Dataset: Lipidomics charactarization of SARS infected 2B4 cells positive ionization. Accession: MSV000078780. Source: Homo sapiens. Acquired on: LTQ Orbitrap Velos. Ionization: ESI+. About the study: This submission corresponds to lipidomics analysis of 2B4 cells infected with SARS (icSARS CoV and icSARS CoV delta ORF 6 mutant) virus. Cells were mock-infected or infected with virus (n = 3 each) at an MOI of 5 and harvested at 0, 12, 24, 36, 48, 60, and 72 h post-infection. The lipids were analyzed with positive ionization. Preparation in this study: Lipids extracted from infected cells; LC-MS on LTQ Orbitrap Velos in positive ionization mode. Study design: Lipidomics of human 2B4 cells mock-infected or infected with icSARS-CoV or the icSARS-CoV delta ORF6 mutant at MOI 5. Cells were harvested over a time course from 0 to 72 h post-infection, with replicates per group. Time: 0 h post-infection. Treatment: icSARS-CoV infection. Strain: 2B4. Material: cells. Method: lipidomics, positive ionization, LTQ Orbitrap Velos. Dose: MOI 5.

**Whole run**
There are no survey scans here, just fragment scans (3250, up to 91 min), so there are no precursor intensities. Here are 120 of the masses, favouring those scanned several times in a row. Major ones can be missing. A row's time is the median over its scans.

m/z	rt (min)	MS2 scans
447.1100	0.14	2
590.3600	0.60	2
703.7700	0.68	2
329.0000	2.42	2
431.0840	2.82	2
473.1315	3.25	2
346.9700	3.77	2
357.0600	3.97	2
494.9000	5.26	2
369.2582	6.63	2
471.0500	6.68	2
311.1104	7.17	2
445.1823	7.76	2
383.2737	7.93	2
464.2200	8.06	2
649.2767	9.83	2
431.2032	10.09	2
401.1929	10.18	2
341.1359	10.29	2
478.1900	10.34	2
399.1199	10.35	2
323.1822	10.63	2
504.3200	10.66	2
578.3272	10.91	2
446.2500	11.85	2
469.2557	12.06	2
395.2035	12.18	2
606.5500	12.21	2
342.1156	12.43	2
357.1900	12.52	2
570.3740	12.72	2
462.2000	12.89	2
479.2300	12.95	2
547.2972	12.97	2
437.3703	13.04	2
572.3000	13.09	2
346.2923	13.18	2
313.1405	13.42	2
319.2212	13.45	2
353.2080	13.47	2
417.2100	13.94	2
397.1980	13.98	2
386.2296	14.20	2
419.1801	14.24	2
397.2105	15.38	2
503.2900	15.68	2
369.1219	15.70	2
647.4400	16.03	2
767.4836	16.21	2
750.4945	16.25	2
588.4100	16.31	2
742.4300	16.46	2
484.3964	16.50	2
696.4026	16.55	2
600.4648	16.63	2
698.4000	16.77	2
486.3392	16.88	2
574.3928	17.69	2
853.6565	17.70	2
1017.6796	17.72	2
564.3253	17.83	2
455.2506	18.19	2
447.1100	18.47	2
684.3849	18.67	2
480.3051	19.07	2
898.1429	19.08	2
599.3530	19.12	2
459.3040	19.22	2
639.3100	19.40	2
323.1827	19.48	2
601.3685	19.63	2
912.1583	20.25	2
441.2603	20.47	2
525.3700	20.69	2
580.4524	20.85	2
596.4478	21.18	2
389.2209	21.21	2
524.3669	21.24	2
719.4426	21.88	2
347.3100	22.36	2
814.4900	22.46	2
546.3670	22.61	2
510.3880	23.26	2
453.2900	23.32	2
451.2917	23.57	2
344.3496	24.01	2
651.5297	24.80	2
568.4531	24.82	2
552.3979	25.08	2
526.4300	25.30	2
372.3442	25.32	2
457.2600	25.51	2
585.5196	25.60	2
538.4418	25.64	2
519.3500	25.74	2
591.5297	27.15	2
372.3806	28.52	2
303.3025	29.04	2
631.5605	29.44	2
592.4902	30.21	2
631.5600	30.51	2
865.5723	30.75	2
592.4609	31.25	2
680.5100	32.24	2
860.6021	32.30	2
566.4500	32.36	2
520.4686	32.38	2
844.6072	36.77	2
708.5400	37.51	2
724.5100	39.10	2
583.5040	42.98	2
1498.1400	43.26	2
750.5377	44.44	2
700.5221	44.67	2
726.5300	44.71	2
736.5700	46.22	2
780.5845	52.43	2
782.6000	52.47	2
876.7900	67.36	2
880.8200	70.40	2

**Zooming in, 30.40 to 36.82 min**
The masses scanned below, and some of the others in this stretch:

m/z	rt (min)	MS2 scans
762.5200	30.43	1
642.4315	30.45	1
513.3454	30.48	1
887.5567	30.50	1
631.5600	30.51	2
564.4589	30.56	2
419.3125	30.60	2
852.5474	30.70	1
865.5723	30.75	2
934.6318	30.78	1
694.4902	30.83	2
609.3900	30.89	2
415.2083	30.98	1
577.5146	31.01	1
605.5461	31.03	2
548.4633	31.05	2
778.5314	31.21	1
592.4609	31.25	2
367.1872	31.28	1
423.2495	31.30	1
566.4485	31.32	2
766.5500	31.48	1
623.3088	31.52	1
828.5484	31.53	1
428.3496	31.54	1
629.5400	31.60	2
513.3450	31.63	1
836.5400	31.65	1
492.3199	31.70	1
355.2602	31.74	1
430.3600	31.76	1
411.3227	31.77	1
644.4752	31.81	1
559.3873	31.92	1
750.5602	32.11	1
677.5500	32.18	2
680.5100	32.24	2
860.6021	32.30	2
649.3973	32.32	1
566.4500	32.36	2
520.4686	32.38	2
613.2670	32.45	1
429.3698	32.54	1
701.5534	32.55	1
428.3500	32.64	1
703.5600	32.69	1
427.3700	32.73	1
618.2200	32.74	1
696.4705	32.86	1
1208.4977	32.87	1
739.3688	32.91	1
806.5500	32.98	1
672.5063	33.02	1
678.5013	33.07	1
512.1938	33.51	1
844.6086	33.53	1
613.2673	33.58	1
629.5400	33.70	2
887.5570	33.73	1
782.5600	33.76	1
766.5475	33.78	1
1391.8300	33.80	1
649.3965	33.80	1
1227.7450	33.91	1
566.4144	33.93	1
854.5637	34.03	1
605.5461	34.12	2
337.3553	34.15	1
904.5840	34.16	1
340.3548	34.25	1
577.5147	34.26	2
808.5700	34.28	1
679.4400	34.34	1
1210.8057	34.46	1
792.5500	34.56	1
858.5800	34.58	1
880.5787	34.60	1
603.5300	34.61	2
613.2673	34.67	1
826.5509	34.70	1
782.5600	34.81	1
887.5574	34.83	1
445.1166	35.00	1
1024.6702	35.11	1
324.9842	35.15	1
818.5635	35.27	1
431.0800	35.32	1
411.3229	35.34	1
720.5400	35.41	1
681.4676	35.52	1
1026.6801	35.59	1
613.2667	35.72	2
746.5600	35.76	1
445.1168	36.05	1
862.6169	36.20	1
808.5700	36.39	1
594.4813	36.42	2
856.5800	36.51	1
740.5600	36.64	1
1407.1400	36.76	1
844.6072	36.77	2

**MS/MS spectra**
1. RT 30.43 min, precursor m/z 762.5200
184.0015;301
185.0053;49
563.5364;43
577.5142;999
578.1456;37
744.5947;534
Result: [M+H]+ of PS 34:1, C40H76NO10P (rule-based lipid annotation).
Annotated peaks:
563.5364 C37H71O3+
577.5142 C37H69O4+

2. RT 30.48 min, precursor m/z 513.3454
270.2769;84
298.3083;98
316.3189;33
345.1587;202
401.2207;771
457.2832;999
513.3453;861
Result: Ion formula probably C32H50O3P+.
Annotated peaks:
345.1587 C20H26O3P+
401.2207 C24H34O3P+
457.2832 C28H42O3P+
513.3453 C32H50O3P+ (precursor)
Structure candidates for C32H49O3P [M+H]+, most likely first:
0.12 CC(C)COp1oc2c(C(C)(C)C)cc(C(C)(C)C)cc2c2cc(C(C)(C)C)cc(C(C)(C)C)c2o1
0.08 CCCCOp1oc2c(C(C)(C)C)cc(C(C)(C)C)cc2c2cc(C(C)(C)C)cc(C(C)(C)C)c2o1 (in silico)
0.04 CC(C)COp1oc2c(CC(C)C)cc(CC(C)C)cc2c2cc(CC(C)C)cc(CC(C)C)c2o1
0.76 something else

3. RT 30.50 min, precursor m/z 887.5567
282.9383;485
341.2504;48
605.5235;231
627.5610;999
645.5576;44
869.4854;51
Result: Probably PI 38:4, C47H83O13P, as [M+H]+. A better scan would help confirm this.

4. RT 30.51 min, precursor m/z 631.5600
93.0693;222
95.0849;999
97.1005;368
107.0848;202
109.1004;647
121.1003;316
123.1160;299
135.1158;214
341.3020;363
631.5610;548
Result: C41H75O4+; most likely C41H76O5 as [M+H-H2O]+. No structure assigned. Class: Glycerolipids.
Annotated peaks:
93.0693 C7H9+
95.0849 C7H11+
97.1005 C7H13+
107.0848 C8H11+
109.1004 C8H13+
121.1003 C9H13+
123.1160 C9H15+
135.1158 C10H15+
341.3020 C21H41O3+
631.5610 C41H75O4+ (precursor)

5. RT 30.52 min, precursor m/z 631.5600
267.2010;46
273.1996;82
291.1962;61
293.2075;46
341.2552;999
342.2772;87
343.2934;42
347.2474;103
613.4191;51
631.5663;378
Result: The ion is C41H75O4+. A better scan would help confirm this. Much of the strong signal is not assigned to this ion.

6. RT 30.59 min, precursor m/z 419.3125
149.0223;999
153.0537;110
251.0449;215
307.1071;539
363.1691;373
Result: C26H43O4+; most likely C26H42O4 as [M+H]+. No structure assigned.

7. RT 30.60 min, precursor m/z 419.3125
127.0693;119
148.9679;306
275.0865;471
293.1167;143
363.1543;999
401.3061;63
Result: The ion is C26H43O4+. A better scan would help confirm this. Much of the strong signal is not assigned to this ion.

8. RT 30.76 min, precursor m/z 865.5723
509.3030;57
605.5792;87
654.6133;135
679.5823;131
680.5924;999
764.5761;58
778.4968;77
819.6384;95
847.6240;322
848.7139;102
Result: Probably PI 36:1, C45H85O13P, as [M+H]+. This ion alone may not settle the call.
Annotated peaks:
679.5823 C42H79O6+

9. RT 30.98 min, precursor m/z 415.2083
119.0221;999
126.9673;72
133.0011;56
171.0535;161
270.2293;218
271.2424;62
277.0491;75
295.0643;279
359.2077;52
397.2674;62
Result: Ion formula probably C24H31O6+. A better scan would help confirm this. Much of the strong signal is not assigned to this ion.

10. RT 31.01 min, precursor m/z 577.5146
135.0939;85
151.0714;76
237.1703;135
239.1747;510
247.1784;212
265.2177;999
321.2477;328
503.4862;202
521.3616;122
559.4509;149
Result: The ion is C37H69O4+. A better scan would help confirm this.

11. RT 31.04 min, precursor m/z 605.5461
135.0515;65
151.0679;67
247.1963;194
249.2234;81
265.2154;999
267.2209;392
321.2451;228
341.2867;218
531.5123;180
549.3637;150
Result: Ion formula probably C39H73O4+.

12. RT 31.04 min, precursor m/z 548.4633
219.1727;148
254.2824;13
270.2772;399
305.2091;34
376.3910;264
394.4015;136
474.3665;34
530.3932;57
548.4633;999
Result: Ion formula probably C34H62NO4+. A better scan would help confirm this.
Annotated peaks:
219.1727 C15H23O+
270.2772 C17H36NO+
305.2091 C19H29O3+
376.3910 C26H50N+
394.4015 C26H52NO+
548.4633 C34H62NO4+ (precursor)

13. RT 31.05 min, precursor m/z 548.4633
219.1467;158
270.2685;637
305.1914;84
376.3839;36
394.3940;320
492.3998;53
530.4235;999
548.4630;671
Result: Ion formula probably C34H62NO4+. A better scan would help confirm this. Much of the strong signal is not assigned to this ion.

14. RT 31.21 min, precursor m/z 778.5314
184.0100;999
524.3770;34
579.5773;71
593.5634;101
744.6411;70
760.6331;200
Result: The ion is C44H77NO8P+. A better scan would help confirm this.

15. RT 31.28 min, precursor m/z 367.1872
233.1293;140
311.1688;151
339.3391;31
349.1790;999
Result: The ion is C23H27O4+. A better scan would help confirm this.
Annotated peaks:
349.1790 C23H25O3+

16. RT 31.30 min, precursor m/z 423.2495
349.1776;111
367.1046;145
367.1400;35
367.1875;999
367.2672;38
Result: Tentative formulas, best first: C27H35O4+, score 0.44. Neutral losses: C4H8 to 367.1875.

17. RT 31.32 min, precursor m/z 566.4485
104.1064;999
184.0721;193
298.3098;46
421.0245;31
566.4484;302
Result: Probably LPC O-22:0, C30H64NO6P, as [M+H]+.
Annotated peaks:
104.1064 C5H14NO+
184.0721 C5H15NO4P+
298.3098 C19H40NO+
566.4484 C30H65NO6P+ (precursor)

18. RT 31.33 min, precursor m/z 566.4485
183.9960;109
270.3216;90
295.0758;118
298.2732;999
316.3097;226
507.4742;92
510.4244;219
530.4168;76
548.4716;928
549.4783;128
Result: Probably LPC O-22:0, C30H64NO6P, as [M+H]+. A better scan would help confirm this.
Annotated peaks:
298.2732 C18H36NO2+
510.4244 C27H61NO5P+

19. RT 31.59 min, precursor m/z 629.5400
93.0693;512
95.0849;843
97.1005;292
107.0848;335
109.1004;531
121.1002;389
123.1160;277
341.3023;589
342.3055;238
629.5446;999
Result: Tentative formulas, best first: C36H73N2O6+, score 0.22. Low-mass fragments fit 123.1160 C9H15+, 121.1002 C9H13+, 109.1004 C8H13+, 107.0848 C8H11+, 97.1005 C7H13+, 95.0849 C7H11+, 93.0693 C7H9+.

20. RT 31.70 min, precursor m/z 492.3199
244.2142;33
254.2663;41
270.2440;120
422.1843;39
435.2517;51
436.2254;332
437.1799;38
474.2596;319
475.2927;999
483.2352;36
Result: Ion formula probably C28H47NO4P+. This ion alone may not settle the call.
Annotated peaks:
475.2927 C28H44O4P+

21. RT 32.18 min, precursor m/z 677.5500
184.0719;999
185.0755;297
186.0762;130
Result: Tentatively the lipid SM 32:0;O2 (C37H77N2O6P, [M+H]+). A better scan would help confirm this.
Annotated peaks:
184.0719 C5H15NO4P+

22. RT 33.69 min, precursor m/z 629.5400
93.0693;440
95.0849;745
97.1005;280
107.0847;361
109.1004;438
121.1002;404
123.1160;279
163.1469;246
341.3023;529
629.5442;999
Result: Tentative formulas, best first: C36H73N2O6+, score 0.25. Low-mass fragments fit 163.1469 C12H19+, 123.1160 C9H15+, 121.1002 C9H13+, 109.1004 C8H13+, 107.0847 C8H11+, 97.1005 C7H13+, 95.0849 C7H11+, 93.0693 C7H9+.

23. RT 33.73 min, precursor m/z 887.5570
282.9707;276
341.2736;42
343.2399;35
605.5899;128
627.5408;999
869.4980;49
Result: Tentatively the lipid PI 38:4 (C47H83O13P, [M+H]+). A better scan would help confirm this.
Annotated peaks:
627.5408 C38H76O4P+

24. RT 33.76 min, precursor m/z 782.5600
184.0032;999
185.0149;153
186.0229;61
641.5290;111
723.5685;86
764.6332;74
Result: Ion formula probably C42H82NNaO8P+. This ion alone may not settle the call.

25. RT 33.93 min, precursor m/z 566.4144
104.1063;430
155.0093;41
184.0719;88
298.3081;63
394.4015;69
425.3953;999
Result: The ion is C29H61NO7P+. Class: Glycerophospholipids.
Annotated peaks:
104.1063 C5H14NO+
155.0093 C3H8O5P+
184.0719 C5H15NO4P+
298.3081 C19H40NO+
394.4015 C26H52NO+
425.3953 C27H53O3+

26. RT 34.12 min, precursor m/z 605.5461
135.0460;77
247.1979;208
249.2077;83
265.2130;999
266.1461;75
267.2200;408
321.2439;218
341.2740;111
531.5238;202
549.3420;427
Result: Ion formula probably C39H73O4+.

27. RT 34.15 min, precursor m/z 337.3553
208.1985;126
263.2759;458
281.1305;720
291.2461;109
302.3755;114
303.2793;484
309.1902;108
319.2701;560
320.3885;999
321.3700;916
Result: Ion formula probably C22H45N2+. Much of the strong signal is not assigned to this ion.

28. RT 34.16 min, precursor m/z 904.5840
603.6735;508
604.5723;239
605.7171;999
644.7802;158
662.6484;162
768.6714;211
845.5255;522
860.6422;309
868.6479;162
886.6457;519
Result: Ion formula probably C47H87NO13P+.

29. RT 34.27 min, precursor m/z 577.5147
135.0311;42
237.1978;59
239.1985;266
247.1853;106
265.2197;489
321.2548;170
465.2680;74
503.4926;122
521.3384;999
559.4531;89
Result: Ion formula probably C37H69O4+. A better scan would help confirm this.

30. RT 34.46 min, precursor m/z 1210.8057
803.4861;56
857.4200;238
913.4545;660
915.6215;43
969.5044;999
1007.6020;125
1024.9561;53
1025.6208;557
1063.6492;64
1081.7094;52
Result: C61H109N11NaO12+; most likely C61H109N11O12 as [M+Na]+. No structure assigned.

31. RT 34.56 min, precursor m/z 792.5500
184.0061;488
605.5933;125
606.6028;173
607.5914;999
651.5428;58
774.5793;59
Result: Ion formula probably C45H79NO8P+. A better scan would help confirm this.

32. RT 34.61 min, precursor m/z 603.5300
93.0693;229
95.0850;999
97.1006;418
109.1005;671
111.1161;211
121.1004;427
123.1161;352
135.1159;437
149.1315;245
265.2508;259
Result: C39H71O4+; most likely C39H72O5 as [M+H-H2O]+. No structure assigned. Class: Glycerolipids.
Annotated peaks:
93.0693 C7H9+
95.0850 C7H11+
97.1006 C7H13+
109.1005 C8H13+
111.1161 C8H15+
121.1004 C9H13+
123.1161 C9H15+
135.1159 C10H15+
149.1315 C11H17+
265.2508 C18H33O+

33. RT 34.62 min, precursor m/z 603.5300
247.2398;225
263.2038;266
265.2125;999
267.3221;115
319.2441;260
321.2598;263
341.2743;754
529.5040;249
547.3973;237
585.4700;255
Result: The ion is C39H71O4+. A better scan would help confirm this.

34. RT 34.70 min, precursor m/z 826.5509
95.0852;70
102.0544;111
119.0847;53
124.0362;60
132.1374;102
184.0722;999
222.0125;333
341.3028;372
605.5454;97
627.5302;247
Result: Low-mass fragments fit 132.1374 C7H18NO+, 119.0847 C9H11+, 102.0544 C4H8NO2+, 95.0852 C7H11+.

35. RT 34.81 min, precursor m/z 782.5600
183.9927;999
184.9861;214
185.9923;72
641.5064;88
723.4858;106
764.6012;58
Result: Ion formula probably C42H82NNaO8P+. This ion alone may not settle the call.
Annotated peaks:
184.9861 C6H4NO4P+•
723.4858 C39H73NaO8P+

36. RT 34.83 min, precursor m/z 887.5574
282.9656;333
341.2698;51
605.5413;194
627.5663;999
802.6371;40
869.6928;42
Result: Tentatively the lipid PI 38:4 (C47H83O13P, [M+H]+). A better scan would help confirm this.
Annotated peaks:
627.5663 C42H75O3+

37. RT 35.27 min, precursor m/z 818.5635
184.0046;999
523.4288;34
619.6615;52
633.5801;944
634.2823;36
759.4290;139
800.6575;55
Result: Ion formula probably C47H81NO8P+.

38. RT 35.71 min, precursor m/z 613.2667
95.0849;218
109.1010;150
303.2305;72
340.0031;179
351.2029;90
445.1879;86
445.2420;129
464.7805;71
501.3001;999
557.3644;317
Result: Low-mass fragments fit 109.1010 C8H13+, 95.0849 C7H11+.

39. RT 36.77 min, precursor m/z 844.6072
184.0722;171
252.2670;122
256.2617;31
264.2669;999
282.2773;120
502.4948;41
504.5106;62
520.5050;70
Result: C46H86NO12+; most likely C46H87NO13 as [M+H-H2O]+. No structure assigned.
Annotated peaks:
252.2670 C17H34N+
264.2669 C18H34N+
282.2773 C18H36NO+
502.4948 C34H64NO+
504.5106 C34H66NO+
520.5050 C34H66NO2+

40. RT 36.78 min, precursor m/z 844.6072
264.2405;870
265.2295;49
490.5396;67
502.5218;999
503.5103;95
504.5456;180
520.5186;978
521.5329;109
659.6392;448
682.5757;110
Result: The ion is C46H86NO12+. A better scan would help confirm this.

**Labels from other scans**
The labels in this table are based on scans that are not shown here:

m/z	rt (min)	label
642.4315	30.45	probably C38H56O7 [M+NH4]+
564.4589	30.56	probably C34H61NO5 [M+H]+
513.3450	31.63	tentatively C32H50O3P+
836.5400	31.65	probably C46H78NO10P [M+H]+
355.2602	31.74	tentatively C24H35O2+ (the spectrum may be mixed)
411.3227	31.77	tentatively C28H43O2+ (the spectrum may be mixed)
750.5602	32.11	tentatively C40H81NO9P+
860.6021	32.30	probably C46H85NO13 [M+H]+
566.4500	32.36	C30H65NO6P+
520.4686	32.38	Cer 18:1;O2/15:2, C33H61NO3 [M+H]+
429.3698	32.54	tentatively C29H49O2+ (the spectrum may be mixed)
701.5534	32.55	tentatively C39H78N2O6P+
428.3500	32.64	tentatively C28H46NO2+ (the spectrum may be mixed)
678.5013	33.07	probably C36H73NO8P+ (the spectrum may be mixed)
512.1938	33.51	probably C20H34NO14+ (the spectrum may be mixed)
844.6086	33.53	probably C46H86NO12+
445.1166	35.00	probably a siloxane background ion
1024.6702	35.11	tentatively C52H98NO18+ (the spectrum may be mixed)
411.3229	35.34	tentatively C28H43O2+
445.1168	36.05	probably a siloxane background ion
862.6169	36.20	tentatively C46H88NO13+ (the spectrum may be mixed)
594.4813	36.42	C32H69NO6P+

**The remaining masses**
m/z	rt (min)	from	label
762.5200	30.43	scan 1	PS 34:1, C40H76NO10P [M+H]+
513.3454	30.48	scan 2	tentatively C32H50O3P+
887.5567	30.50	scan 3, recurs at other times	likely PI 38:4, C47H83O13P [M+H]+ (perhaps background, or a peak's tail)
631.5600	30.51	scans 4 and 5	probably C41H76O5 [M+H-H2O]+
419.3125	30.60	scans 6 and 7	probably C26H42O4 [M+H]+
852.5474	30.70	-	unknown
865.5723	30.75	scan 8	likely PI 36:1, C45H85O13P [M+H]+
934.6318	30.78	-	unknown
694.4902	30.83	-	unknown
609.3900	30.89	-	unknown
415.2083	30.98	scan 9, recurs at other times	tentatively C24H31O6+ (the spectrum may be mixed) (perhaps background, or a peak's tail)
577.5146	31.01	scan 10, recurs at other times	probably C37H69O4+ (perhaps background, or a peak's tail)
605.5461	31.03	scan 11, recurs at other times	tentatively C39H73O4+ (perhaps background, or a peak's tail)
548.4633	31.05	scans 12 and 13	tentatively C34H62NO4+
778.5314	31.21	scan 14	probably C44H77NO8P+
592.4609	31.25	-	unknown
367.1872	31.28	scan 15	probably C23H27O4+
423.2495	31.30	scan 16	unknown
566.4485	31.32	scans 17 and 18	likely LPC O-22:0, C30H64NO6P [M+H]+
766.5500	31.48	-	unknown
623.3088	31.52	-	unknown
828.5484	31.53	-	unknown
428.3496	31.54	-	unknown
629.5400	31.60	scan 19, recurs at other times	unknown (perhaps background, or a peak's tail)
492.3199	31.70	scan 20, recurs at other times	tentatively C28H47NO4P+ (perhaps background, or a peak's tail)
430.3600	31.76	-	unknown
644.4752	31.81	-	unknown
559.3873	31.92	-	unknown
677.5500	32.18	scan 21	tentatively SM 32:0;O2, C37H77N2O6P [M+H]+
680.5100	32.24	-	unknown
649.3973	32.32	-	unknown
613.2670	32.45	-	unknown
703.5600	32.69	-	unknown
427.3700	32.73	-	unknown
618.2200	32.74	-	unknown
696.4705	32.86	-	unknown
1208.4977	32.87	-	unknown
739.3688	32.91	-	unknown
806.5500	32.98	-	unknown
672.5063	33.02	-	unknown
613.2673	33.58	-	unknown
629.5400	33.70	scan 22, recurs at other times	unknown (perhaps background, or a peak's tail)
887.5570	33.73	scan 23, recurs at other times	tentatively PI 38:4, C47H83O13P [M+H]+ (perhaps background, or a peak's tail)
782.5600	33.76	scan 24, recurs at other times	tentatively C42H82NNaO8P+ (perhaps background, or a peak's tail)
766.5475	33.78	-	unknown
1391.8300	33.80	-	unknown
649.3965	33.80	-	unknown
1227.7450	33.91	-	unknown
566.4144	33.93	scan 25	C29H61NO7P+
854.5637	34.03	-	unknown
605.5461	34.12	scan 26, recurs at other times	tentatively C39H73O4+ (perhaps background, or a peak's tail)
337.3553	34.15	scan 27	tentatively C22H45N2+ (the spectrum may be mixed)
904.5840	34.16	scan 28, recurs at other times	tentatively C47H87NO13P+ (perhaps background, or a peak's tail)
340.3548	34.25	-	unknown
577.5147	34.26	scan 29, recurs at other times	tentatively C37H69O4+ (perhaps background, or a peak's tail)
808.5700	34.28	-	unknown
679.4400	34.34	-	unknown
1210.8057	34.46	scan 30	probably C61H109N11O12 [M+Na]+
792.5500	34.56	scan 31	tentatively C45H79NO8P+
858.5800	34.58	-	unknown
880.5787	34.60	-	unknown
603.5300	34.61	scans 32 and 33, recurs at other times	probably C39H72O5 [M+H-H2O]+ (perhaps background, or a peak's tail)
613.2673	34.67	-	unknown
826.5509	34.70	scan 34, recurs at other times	unknown (perhaps background, or a peak's tail)
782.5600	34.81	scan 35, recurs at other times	tentatively C42H82NNaO8P+ (perhaps background, or a peak's tail)
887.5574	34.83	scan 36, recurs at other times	tentatively PI 38:4, C47H83O13P [M+H]+ (perhaps background, or a peak's tail)
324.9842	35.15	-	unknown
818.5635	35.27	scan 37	tentatively C47H81NO8P+
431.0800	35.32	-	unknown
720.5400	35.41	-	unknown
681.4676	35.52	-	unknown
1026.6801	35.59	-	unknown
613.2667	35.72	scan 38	unknown
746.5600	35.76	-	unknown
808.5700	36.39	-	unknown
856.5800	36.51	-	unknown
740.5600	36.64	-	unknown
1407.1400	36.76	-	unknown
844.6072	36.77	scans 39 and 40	probably C46H87NO13 [M+H-H2O]+